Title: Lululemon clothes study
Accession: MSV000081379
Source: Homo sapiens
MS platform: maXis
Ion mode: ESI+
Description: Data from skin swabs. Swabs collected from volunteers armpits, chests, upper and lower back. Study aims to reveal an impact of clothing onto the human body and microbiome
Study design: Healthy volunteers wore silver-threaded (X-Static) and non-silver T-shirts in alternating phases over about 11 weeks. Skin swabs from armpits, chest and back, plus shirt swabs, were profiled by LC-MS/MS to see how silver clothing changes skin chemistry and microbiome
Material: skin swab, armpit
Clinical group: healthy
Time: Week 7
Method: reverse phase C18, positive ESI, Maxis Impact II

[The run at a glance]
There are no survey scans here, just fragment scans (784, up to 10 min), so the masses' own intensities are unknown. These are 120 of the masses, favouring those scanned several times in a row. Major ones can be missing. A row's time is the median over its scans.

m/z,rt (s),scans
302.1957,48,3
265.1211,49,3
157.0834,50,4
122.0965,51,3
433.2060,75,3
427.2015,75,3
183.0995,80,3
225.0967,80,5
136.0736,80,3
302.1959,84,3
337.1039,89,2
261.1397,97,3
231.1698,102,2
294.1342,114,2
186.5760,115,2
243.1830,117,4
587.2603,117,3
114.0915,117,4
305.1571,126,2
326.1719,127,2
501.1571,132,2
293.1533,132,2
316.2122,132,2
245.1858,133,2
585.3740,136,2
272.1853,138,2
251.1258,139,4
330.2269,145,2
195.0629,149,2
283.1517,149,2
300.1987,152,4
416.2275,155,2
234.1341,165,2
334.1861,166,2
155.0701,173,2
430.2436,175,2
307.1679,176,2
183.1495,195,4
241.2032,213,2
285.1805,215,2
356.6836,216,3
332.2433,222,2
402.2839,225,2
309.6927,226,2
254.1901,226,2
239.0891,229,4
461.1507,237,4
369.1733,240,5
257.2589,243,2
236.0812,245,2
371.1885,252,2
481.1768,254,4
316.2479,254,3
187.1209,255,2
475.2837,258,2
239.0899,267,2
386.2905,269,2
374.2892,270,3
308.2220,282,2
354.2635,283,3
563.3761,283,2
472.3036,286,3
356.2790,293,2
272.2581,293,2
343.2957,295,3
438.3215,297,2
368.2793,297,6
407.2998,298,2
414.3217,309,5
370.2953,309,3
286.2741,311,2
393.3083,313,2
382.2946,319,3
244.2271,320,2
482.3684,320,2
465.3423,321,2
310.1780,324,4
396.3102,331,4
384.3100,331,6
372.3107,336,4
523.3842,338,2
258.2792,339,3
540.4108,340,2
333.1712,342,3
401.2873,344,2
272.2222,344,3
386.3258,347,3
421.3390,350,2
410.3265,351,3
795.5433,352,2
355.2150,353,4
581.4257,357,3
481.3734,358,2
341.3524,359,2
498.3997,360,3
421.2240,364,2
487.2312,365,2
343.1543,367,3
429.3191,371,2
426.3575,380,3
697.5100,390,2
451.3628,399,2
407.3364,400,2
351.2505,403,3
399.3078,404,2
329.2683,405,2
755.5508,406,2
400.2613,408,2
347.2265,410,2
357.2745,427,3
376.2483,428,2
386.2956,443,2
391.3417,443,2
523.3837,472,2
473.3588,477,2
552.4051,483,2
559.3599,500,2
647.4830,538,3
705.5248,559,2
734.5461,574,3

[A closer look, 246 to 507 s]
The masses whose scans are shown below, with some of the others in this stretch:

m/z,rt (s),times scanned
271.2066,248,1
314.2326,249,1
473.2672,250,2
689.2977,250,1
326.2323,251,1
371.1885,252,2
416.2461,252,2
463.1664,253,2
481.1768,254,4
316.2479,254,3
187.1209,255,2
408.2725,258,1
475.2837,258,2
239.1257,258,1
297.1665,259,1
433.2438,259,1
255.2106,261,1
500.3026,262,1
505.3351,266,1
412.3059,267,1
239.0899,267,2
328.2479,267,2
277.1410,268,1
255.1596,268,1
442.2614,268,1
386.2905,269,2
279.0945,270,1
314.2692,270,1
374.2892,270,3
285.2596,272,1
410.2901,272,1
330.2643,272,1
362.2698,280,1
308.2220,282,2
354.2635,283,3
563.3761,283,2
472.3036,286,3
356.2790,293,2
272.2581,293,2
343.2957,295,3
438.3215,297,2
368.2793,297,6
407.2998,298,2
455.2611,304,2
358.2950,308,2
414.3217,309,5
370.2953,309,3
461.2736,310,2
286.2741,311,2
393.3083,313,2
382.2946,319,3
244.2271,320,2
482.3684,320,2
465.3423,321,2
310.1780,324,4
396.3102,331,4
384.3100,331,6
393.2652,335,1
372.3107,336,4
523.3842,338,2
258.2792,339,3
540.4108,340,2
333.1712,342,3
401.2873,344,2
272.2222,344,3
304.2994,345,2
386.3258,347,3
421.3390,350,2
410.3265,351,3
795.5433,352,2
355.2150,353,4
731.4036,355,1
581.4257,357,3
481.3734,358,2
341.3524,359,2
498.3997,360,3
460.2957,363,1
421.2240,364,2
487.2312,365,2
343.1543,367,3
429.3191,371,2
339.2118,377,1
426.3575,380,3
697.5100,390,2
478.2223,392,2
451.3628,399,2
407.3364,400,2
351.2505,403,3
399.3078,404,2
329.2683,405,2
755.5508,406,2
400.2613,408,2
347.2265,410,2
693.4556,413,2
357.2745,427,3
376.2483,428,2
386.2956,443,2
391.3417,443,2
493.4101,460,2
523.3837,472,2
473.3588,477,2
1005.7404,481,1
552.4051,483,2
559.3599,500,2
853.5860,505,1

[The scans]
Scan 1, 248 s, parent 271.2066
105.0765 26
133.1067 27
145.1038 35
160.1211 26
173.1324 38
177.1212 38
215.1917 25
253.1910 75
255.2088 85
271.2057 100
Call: Best ion formula, uncertain: C19H27O+. Some main peaks are unassigned, so the spectrum may be mixed.

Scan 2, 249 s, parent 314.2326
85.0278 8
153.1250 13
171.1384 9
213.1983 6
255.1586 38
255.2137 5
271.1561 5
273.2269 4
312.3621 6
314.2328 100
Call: Best ion formula, uncertain: C17H32NO4+. This scan alone may not settle the call.
Annotated peaks:
- 85.0278 C4H5O2+
- 171.1384 C10H19O2+
- 255.1586 C14H23O4+ (loss of C3H9N)
- 314.2328 C17H32NO4+ (precursor)

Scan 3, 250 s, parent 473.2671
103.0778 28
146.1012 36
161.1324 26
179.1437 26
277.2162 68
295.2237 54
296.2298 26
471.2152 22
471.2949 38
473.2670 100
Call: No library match. No formula scored well.

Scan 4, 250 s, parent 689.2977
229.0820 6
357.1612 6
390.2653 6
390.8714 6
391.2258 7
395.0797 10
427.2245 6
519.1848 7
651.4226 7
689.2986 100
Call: Best ion formula, uncertain: C30H50NaO16+. This ion alone may not settle the call.

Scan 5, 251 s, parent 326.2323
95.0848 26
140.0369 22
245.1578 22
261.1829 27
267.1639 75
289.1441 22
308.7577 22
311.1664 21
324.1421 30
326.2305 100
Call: Best ion formula, uncertain: C18H32NO4+. This scan alone may not settle the call. Some main peaks are unassigned, so the spectrum may be mixed.

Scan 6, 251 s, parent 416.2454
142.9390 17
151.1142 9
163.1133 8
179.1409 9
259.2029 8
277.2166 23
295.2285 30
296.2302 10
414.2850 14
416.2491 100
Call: Ion formula C21H38NO5S+; adduct and structure open. This scan alone may not settle the call.

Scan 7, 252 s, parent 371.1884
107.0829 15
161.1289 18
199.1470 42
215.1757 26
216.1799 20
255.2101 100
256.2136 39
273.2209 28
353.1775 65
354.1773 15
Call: Ion formula C19H31O5S+; adduct and structure open. Some main peaks are unassigned, so the spectrum may be mixed.

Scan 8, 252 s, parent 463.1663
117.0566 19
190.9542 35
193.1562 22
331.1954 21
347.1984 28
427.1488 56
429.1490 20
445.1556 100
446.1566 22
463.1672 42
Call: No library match. No formula scored well. Precursor loses H2O to 445.1556, 2 H2O to 427.1488.

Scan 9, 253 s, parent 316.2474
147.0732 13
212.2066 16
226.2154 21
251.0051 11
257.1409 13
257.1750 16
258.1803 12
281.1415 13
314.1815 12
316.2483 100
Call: Best ion formula, uncertain: C17H34NO4+.

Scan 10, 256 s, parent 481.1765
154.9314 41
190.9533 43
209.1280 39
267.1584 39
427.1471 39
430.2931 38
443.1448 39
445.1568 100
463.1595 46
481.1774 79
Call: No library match. No formula scored well. Precursor loses 2 H2O to 445.1568, 3 H2O to 427.1471.

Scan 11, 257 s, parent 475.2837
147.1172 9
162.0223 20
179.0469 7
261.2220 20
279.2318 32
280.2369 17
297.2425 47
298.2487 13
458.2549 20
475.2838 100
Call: Best ion formula, uncertain: C23H43N2O6S+. This scan alone may not settle the call.
Annotated peaks:
- 147.1172 C11H15+
- 162.0223 C5H8NO3S+
- 279.2318 C18H31O2+
- 297.2425 C18H33O3+
- 458.2549 C23H40NO6S+ (loss of NH3)
- 475.2838 C23H43N2O6S+ (precursor)

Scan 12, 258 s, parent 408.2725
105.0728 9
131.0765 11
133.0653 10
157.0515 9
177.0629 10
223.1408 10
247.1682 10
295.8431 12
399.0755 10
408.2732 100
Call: Best ion formula, uncertain: C23H38NO5+. This scan alone may not settle the call.

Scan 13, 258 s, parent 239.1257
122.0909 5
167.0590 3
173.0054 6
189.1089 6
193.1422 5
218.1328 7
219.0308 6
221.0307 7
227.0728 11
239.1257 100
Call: Ion formula C11H20NaO4+; adduct and structure open. This ion alone may not settle the call.

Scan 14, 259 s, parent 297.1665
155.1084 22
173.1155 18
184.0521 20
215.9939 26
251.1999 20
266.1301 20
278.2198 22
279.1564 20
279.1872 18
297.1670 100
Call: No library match. No formula scored well. Precursor loses H2O to 279.1564. By mass alone: 155.1084 C9H15O2+.

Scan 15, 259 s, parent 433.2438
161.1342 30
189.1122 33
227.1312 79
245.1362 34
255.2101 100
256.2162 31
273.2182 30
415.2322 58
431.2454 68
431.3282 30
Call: Ion formula C21H37O9+; adduct and structure open. This scan alone may not settle the call. Some main peaks are unassigned, so the spectrum may be mixed.

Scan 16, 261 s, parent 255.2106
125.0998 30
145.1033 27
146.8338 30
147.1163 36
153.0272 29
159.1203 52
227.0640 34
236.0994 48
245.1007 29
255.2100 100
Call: Best ion formula, uncertain: C19H27+. This ion alone may not settle the call. Some main peaks are unassigned, so the spectrum may be mixed.

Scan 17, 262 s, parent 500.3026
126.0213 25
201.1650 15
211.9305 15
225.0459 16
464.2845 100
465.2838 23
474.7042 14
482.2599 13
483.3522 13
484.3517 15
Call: [M+H]+ of C26H45NO6S; a weak lead is Taurodeoxycholic acid, CC(CCC(=O)NCCS(=O)(=O)O)C1CCC2C3CCC4CC(O)CCC4(C)C3CC(O)C12C or something close to it. Likely class: Steroids and steroid derivatives.
Candidates for C26H45NO6S [M+H]+, with the chance of each:
- Taurodeoxycholic acid, CC(CCC(=O)NCCS(=O)(=O)O)C1CCC2C3CCC4CC(O)CCC4(C)C3CC(O)C12C, p=0.19
- CC(CCC(=O)NCCS(=O)(=O)O)C1CCC2C3C(O)CC4C(O)CCCC4(C)C3CCC12C, p=0.05
- Taurochenodeoxycholic acid, CC(CCC(=O)NCCS(=O)(=O)O)C1CCC2C3C(O)CC4CC(O)CCC4(C)C3CCC12C, p=0.04
- CC(CCC(=O)NCCS(=O)(=O)O)C1CCC2C1C(C)CC1C2C(O)CC2CC(O)CCC21C, p=0.03
- not listed, p=0.69
Annotated peaks:
- 126.0213 C2H8NO3S+
- 464.2845 C26H42NO4S+ (loss of 2 H2O)

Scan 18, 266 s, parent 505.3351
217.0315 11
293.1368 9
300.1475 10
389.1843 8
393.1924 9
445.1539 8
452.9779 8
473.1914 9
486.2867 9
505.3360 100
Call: Best ion formula, uncertain: C24H50NaO9+. This ion alone may not settle the call.

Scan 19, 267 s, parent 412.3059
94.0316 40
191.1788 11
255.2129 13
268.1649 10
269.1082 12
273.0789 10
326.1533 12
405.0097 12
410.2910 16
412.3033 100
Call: Best ion formula, uncertain: C23H42NO5+. This scan alone may not settle the call.

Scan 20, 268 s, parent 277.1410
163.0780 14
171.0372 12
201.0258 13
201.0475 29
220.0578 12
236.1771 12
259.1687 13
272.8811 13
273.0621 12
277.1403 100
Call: Best ion formula, uncertain: C14H22NaO4+. This ion alone may not settle the call. Some main peaks are unassigned, so the spectrum may be mixed.

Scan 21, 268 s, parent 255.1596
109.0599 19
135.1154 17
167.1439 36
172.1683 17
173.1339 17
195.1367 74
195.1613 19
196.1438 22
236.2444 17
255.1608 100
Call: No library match. Ranked ion formulas (unconfirmed): C14H23O4+ 0.47. Precursor loses C2H4O2 to 195.1367.

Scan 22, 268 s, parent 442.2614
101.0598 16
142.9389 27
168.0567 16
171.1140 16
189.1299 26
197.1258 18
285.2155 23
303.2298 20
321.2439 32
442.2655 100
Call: Ion C23H40NO5S+, likely [M+H]+ of C23H39NO5S; structure open. This scan alone may not settle the call.
Annotated peaks:
- 101.0598 C5H9O2+
- 189.1299 C10H21OS+
- 303.2298 C20H31O2+
- 442.2655 C23H40NO5S+ (precursor)

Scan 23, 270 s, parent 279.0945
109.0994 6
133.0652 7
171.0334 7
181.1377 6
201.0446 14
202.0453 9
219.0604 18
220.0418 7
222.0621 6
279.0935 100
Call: Best ion formula, uncertain: C18H16OP+.

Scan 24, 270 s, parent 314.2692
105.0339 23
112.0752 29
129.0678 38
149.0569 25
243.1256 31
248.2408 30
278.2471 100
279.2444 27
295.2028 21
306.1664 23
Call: Best ion formula, uncertain: C18H36NO3+. Some main peaks are unassigned, so the spectrum may be mixed.

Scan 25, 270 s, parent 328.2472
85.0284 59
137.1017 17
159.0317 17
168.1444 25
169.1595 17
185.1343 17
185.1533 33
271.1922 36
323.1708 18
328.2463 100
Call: Best ion formula, uncertain: C18H34NO4+.

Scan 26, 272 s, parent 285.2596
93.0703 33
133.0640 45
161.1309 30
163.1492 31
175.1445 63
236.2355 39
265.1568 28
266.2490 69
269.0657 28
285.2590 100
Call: Best ion formula, uncertain: C21H33+. This scan alone may not settle the call. Some main peaks are unassigned, so the spectrum may be mixed.

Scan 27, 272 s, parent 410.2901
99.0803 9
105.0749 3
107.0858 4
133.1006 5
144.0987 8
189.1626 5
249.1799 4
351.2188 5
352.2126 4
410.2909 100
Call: Best ion formula, uncertain: C23H40NO5+.

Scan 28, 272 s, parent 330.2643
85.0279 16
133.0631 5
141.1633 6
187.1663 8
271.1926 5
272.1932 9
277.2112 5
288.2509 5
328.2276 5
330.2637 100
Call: Best ion formula, uncertain: C18H36NO4+. This scan alone may not settle the call.

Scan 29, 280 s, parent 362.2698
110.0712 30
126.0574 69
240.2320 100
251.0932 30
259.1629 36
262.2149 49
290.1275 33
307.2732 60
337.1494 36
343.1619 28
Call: Best ion formula, uncertain: C22H36NO3+. Some main peaks are unassigned, so the spectrum may be mixed.

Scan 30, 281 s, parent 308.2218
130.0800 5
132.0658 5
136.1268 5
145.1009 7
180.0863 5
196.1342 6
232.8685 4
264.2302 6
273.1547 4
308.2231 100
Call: Best ion formula, uncertain: C18H30NO3+.

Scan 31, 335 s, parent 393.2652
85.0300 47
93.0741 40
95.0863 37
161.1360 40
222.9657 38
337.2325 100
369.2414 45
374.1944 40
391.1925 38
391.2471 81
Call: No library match. No formula scored well. By mass alone: 95.0863 C7H11+, 85.0300 C4H5O2+.

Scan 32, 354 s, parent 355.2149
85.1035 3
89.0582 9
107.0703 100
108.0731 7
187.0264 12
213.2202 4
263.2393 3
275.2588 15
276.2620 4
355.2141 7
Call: [M+H]+ of C16H34O6S; probably 2-(2-dodecoxyethoxy)ethyl hydrogen sulfate, CCCCCCCCCCCCOCCOCCOS(=O)(=O)O or a near isomer.
Annotated peaks:
- 89.0582 C4H9O2+
- 107.0703 C4H11O3+
- 187.0264 C4H11O6S+
- 275.2588 C16H35O3+ (loss of SO3)
- 355.2141 C16H35O6S+ (precursor)

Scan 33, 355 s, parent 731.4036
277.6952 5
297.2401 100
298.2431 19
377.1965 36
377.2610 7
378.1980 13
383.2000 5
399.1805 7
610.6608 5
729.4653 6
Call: Appears at about the same time as scan 32, and together they fit one molecule, C16H34O6S, as [M+H]+ there and [2M+Na]+ here. The ion is then C32H68NaO12S2+.

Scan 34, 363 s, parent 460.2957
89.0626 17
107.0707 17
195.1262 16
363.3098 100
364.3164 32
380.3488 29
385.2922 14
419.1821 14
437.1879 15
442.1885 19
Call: Ion formula C20H46NO8S+; adduct and structure open. This scan alone may not settle the call.

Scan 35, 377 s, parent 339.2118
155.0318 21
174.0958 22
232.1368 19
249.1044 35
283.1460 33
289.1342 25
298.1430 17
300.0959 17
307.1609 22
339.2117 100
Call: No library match. No formula scored well.

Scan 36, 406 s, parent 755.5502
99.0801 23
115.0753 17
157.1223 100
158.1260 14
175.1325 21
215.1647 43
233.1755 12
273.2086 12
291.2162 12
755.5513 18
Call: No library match. Ranked ion formulas (unconfirmed): C46H75O8+ 0.10.

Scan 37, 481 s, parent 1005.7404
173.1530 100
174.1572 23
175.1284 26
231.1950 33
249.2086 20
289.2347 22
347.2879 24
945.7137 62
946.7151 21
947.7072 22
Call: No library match. No formula scored well. Precursor loses C2H4O2 to 945.7137.

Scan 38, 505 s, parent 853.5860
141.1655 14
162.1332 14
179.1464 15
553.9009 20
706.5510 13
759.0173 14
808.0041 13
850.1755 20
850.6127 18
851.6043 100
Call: Best ion formula, uncertain: C42H86NaO15+. This ion alone may not settle the call. Some main peaks are unassigned, so the spectrum may be mixed.

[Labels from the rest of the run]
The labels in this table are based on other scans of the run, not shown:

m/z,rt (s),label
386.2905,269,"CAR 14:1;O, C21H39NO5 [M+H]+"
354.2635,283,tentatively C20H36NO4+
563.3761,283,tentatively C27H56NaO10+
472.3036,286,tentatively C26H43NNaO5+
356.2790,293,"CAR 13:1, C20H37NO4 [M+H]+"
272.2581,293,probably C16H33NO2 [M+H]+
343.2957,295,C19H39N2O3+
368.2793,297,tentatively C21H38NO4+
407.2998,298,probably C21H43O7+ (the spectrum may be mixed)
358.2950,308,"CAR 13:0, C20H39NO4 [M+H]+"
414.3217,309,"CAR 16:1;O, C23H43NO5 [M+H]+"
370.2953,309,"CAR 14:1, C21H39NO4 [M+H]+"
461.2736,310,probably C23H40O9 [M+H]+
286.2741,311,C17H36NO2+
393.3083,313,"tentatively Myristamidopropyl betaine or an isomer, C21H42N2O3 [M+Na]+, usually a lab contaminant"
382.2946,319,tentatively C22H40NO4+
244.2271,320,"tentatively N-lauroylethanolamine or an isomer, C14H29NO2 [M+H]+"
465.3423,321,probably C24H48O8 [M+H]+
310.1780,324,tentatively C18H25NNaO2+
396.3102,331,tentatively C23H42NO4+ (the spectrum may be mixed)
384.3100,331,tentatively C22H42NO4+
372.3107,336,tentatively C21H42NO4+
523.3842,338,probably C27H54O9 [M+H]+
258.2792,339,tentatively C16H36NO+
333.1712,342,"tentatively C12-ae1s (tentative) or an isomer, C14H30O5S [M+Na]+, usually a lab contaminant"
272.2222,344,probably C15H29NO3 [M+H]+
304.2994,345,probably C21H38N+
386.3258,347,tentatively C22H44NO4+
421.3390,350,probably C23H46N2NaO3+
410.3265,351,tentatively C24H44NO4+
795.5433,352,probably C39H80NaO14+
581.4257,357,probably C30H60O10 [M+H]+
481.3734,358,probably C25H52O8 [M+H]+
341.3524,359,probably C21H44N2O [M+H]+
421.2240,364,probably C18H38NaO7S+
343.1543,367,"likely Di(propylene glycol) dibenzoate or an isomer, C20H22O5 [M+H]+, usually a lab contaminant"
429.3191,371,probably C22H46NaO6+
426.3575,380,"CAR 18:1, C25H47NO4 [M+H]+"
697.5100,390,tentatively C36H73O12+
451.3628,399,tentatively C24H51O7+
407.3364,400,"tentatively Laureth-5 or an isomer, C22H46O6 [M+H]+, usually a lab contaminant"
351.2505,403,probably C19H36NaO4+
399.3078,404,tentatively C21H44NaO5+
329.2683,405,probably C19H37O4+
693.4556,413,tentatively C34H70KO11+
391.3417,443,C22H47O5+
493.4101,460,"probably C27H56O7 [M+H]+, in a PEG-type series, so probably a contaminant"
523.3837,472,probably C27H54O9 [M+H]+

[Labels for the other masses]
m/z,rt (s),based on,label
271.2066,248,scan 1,tentatively C19H27O+ (the spectrum may be mixed)
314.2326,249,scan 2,tentatively C17H32NO4+
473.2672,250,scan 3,no label
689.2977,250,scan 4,tentatively C30H50NaO16+
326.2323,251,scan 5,tentatively C18H32NO4+ (the spectrum may be mixed)
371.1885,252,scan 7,probably C19H31O5S+ (the spectrum may be mixed)
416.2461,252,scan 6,probably C21H38NO5S+
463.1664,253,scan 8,no label
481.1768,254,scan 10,no label
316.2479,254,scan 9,tentatively C17H34NO4+
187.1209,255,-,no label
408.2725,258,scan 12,tentatively C23H38NO5+
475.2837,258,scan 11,tentatively C23H43N2O6S+
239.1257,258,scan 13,probably C11H20NaO4+
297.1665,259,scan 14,no label
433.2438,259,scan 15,probably C21H37O9+ (the spectrum may be mixed)
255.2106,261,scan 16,tentatively C19H27+ (the spectrum may be mixed)
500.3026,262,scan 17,"tentatively Taurodeoxycholic acid or an isomer, C26H45NO6S [M+H]+"
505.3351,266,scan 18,tentatively C24H50NaO9+
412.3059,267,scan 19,tentatively C23H42NO5+
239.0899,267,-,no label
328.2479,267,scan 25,tentatively C18H34NO4+
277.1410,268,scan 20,tentatively C14H22NaO4+ (the spectrum may be mixed)
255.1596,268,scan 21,no label
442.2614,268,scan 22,probably C23H39NO5S [M+H]+
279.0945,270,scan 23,tentatively C18H16OP+
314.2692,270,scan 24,tentatively C18H36NO3+ (the spectrum may be mixed)
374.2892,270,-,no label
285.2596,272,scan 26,tentatively C21H33+ (the spectrum may be mixed)
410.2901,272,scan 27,tentatively C23H40NO5+
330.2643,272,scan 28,tentatively C18H36NO4+
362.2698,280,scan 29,tentatively C22H36NO3+ (the spectrum may be mixed)
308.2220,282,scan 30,tentatively C18H30NO3+
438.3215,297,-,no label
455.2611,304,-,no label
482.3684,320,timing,probably [M+NH4]+ of the molecule that gives 465.3423 (C24H48O8)
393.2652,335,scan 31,no label
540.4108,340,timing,probably [M+NH4]+ of the molecule that gives 523.3842 (C27H54O9)
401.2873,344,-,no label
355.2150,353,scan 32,"likely 2-(2-dodecoxyethoxy)ethyl hydrogen sulfate or an isomer, C16H34O6S [M+H]+, usually a lab contaminant"
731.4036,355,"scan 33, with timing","probably [2M+Na]+ of the molecule that gives 355.2150 (likely 2-(2-dodecoxyethoxy)ethyl hydrogen sulfate or an isomer), usually a lab contaminant"
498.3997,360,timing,probably [M+NH4]+ of the molecule that gives 481.3734 (C25H52O8)
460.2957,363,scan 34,probably C20H46NO8S+
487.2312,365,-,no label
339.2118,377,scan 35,no label
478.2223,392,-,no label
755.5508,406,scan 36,no label
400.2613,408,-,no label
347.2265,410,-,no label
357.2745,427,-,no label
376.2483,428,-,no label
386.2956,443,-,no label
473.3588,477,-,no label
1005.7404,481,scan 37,no label
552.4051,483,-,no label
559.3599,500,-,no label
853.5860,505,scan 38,tentatively C42H86NaO15+ (the spectrum may be mixed)

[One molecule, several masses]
- At 321 s, 2 masses probably come from one molecule, C24H48O8: 465.3423 [M+H]+ and 482.3684 [M+NH4]+.
- At 338 s, 2 masses probably come from one molecule, C27H54O9: 523.3842 [M+H]+ and 540.4108 [M+NH4]+.
- At 353 s, 2 masses probably come from one molecule, likely 2-(2-dodecoxyethoxy)ethyl hydrogen sulfate or an isomer (C16H34O6S), usually a lab contaminant: 355.2150 [M+H]+ and 731.4036 [2M+Na]+.
- At 358 s, 2 masses probably come from one molecule, C25H52O8: 481.3734 [M+H]+ and 498.3997 [M+NH4]+.